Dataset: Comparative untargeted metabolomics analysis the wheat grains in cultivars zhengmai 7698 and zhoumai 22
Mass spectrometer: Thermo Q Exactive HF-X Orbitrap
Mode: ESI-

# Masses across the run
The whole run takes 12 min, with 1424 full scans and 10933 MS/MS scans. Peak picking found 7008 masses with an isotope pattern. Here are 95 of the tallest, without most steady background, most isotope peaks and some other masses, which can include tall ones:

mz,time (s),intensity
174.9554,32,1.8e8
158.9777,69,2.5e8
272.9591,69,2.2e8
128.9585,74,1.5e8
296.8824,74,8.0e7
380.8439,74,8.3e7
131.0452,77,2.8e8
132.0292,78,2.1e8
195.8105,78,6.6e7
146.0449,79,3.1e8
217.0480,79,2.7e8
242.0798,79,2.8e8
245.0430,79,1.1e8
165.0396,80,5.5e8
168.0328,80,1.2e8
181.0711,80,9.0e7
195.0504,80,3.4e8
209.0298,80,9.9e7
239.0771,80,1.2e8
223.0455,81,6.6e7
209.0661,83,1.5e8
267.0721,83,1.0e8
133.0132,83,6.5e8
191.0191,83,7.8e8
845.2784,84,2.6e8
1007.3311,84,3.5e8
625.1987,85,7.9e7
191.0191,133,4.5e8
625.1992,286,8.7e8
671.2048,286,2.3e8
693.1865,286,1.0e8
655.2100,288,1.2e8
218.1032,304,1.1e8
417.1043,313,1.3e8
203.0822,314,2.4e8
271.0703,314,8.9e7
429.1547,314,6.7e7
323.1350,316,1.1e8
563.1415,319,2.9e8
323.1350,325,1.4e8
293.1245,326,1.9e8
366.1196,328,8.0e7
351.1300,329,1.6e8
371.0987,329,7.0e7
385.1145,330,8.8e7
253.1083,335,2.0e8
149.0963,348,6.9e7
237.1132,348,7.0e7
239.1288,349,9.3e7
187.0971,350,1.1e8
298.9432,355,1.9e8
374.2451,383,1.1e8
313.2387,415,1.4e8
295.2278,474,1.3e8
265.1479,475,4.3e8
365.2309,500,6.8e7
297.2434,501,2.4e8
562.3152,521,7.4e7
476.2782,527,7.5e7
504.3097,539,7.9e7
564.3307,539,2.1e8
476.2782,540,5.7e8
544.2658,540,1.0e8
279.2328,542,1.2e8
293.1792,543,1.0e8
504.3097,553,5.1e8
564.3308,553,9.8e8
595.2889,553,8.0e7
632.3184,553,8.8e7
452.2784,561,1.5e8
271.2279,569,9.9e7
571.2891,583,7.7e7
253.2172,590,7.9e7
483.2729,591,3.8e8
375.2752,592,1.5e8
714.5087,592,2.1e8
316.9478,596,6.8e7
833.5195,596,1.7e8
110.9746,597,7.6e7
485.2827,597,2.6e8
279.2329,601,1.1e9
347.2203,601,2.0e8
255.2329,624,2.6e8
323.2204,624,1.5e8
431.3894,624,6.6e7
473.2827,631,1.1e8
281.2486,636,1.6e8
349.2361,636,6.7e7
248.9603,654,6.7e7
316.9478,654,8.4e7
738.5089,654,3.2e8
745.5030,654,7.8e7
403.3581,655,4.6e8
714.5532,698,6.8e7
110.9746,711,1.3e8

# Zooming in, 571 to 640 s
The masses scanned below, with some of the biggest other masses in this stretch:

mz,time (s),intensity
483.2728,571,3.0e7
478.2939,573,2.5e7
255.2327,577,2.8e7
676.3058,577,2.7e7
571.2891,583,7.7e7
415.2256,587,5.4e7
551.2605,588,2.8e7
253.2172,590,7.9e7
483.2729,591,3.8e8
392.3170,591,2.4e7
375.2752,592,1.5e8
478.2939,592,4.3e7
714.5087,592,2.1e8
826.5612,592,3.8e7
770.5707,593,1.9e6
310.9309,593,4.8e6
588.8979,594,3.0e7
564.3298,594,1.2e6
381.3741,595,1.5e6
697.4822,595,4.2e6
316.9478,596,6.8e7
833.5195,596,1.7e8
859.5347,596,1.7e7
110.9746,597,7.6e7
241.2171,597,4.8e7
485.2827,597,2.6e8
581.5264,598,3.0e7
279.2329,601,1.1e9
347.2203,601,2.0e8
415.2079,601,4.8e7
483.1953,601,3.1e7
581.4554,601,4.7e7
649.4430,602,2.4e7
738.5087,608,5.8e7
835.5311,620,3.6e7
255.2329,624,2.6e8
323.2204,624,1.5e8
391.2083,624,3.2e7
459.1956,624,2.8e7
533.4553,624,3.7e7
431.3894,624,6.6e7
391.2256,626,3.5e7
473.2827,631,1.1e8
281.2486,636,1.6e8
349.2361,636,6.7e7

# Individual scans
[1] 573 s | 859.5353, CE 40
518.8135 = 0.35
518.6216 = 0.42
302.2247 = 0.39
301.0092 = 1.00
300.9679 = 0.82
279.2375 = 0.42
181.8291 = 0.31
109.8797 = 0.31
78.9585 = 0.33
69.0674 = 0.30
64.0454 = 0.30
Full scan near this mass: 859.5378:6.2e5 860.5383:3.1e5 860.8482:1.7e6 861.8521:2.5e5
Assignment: Ion formula probably C45H80O13P-. Some main peaks are unassigned, so the spectrum may be mixed.

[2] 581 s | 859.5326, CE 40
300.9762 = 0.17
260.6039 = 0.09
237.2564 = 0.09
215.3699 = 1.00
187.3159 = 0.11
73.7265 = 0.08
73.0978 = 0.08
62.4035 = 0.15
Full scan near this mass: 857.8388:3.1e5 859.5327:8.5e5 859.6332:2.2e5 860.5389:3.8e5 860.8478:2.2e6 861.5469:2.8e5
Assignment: Composition C45H80O13P-; not identified further. This scan alone may not settle the call. Some main peaks are unassigned, so the spectrum may be mixed.

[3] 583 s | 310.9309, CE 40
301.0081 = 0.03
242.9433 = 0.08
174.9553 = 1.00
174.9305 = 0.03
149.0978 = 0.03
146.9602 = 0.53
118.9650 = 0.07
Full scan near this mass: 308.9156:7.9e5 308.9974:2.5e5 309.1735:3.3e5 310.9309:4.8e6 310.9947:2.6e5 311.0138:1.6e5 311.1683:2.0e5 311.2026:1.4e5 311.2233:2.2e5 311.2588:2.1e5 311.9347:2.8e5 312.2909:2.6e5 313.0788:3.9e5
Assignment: Reads as inorganic or metal-containing ion.

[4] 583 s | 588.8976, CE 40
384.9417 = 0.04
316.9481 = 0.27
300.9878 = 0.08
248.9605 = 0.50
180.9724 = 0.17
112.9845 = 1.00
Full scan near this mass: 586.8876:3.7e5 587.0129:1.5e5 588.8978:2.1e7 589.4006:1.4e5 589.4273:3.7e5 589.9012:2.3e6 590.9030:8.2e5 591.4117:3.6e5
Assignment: Reads as inorganic or metal-containing ion.

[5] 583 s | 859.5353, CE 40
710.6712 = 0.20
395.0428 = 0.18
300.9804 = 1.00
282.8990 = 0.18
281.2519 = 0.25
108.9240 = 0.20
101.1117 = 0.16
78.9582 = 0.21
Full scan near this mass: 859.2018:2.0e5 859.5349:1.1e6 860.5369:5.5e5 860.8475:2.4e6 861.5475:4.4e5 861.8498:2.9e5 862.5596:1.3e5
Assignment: Ion formula probably C45H80O13P-. Some main peaks are unassigned, so the spectrum may be mixed.

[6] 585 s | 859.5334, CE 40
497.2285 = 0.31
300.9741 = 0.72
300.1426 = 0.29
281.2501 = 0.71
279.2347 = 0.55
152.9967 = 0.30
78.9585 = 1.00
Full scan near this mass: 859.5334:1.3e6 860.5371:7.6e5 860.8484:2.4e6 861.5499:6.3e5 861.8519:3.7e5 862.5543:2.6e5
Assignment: C45H80O13P-; most likely C45H81O13P as [M-H]-. No structure assigned. Likely class: Glycerophospholipids.
Peak formulas, by exact mass:
497.2285 = C25H38O8P-
300.9741 = C10H6O9P-
78.9585 = O3P-

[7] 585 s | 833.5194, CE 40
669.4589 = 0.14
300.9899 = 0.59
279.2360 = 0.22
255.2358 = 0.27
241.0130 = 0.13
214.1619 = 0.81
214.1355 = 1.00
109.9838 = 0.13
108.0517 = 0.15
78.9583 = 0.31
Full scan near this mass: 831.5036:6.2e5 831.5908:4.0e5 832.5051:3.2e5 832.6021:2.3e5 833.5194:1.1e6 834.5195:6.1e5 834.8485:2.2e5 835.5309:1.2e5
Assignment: A weak lead: PI 34:2, C43H79O13P, [M-H]-.
Peak formulas, by exact mass:
669.4589 = C41H66O5P-
214.1355 = C15H18O-•
78.9583 = O3P-

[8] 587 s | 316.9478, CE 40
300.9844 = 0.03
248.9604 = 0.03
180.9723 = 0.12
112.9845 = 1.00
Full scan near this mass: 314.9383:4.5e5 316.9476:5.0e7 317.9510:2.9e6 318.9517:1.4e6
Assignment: Probably not a sample metabolite as such: salt cluster ion, C5HO6F6Na2-.

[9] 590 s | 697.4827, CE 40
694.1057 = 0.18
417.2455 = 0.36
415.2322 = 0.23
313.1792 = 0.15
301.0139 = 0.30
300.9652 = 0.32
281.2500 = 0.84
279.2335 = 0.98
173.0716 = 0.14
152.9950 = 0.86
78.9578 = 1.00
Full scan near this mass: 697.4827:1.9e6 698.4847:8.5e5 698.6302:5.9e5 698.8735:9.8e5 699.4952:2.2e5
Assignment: C39H70O8P-; most likely C39H71O8P as [M-H]-. No structure assigned.

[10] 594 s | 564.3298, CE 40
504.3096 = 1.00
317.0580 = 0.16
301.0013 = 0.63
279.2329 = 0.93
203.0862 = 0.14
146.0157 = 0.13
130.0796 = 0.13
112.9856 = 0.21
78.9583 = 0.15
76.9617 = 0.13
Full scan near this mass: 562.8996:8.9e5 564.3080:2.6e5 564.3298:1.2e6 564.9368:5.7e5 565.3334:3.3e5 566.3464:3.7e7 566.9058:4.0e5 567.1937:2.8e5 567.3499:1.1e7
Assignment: Lipid: LPC 18:2 (C26H50NO7P, [M+HCOO]-).
Peak formulas, by exact mass:
203.0862 = C16H11-
78.9583 = O3P-

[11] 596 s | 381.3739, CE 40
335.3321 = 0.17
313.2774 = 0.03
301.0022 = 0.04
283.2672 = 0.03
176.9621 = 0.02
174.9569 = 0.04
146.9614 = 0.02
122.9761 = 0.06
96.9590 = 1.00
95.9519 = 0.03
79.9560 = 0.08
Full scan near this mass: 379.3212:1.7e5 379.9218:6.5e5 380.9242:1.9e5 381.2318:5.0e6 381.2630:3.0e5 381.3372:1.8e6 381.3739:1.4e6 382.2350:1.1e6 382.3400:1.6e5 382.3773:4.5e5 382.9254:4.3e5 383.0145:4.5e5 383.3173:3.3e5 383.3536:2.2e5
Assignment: Ion formula probably C25H49O2-. The spectrum may be mixed.

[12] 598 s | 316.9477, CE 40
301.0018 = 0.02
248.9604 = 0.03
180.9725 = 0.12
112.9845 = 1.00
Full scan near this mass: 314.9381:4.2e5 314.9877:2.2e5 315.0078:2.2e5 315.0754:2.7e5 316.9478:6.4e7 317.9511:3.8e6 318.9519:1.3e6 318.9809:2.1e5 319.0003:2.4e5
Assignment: Probably not a sample metabolite as such: salt cluster ion, C5HO6F6Na2-.

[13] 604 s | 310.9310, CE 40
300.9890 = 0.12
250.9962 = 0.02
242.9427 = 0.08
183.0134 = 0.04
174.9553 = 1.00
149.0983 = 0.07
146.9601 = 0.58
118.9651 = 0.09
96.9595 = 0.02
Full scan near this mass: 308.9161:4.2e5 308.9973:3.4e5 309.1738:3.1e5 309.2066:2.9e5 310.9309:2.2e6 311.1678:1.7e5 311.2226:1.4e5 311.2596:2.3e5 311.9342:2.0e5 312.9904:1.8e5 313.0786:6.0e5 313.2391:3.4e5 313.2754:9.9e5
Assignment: Reads as inorganic or metal-containing ion.

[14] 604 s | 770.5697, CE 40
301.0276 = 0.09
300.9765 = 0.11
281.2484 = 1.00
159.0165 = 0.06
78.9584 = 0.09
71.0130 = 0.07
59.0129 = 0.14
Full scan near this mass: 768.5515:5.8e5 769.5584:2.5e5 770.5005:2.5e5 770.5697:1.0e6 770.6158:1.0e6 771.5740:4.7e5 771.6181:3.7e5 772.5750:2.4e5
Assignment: Ion formula probably C43H81NO8P-. The spectrum may be mixed.

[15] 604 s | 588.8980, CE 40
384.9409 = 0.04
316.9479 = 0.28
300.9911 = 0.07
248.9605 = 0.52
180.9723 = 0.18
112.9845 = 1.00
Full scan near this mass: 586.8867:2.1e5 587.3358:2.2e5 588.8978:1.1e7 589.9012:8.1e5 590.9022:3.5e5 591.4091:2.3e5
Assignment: Reads as inorganic or metal-containing ion.

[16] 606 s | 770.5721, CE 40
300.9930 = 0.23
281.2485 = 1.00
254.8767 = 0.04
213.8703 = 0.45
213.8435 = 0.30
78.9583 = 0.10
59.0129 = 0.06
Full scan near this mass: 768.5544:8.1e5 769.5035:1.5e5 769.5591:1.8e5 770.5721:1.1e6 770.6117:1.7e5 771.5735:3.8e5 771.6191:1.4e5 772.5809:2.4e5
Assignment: Ion formula probably C43H81NO8P-.

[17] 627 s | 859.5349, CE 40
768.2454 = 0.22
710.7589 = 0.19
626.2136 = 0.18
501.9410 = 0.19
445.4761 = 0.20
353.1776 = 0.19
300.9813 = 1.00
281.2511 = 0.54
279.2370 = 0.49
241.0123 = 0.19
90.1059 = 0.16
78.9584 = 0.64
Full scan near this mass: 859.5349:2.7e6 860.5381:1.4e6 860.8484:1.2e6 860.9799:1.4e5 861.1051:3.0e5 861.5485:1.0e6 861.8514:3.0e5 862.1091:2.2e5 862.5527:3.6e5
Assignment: Composition C45H80O13P-; not identified further.

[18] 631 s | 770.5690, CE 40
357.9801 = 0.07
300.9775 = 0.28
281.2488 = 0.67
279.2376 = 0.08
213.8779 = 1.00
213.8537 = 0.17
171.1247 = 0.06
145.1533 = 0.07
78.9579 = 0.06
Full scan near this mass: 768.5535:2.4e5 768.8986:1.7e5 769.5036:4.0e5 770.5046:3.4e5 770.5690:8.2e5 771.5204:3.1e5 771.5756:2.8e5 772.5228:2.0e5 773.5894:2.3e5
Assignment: Ion formula probably C43H81NO8P-. Some main peaks are unassigned, so the spectrum may be mixed.

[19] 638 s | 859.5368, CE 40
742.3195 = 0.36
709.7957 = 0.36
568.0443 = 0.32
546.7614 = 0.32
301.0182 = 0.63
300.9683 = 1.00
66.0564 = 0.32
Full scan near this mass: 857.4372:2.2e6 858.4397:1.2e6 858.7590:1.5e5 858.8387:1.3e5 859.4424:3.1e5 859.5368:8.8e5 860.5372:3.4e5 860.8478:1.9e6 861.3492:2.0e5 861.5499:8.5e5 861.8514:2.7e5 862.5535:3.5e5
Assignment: Composition C45H80O13P-; not identified further. This scan alone may not settle the call. Some main peaks are unassigned, so the spectrum may be mixed.

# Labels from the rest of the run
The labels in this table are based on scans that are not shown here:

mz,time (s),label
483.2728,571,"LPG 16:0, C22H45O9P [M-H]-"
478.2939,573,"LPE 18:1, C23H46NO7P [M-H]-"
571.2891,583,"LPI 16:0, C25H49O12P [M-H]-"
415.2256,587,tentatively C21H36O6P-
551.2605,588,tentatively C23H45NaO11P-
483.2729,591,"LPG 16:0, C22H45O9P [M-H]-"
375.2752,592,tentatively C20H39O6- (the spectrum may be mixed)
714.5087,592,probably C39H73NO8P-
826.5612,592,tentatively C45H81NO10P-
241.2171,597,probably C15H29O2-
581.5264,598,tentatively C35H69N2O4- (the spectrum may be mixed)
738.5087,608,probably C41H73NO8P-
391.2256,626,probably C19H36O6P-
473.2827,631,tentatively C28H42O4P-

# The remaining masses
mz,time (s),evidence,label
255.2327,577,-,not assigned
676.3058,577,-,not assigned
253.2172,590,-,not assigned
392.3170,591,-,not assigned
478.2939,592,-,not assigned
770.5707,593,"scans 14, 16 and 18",tentatively C43H81NO8P- (the spectrum may be mixed)
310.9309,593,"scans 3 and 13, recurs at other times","probably an inorganic or metal-containing ion (perhaps background, or a peak's tail)"
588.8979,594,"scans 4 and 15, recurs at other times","probably an inorganic or metal-containing ion (perhaps background, or a peak's tail)"
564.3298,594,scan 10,"LPC 18:2, C26H50NO7P [M+HCOO]-"
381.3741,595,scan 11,tentatively C25H49O2- (the spectrum may be mixed)
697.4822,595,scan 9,probably C39H71O8P [M-H]-
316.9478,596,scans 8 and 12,probably a salt cluster ion
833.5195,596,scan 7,"tentatively PI 34:2, C43H79O13P [M-H]-"
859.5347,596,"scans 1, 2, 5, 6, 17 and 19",probably C45H81O13P [M-H]-
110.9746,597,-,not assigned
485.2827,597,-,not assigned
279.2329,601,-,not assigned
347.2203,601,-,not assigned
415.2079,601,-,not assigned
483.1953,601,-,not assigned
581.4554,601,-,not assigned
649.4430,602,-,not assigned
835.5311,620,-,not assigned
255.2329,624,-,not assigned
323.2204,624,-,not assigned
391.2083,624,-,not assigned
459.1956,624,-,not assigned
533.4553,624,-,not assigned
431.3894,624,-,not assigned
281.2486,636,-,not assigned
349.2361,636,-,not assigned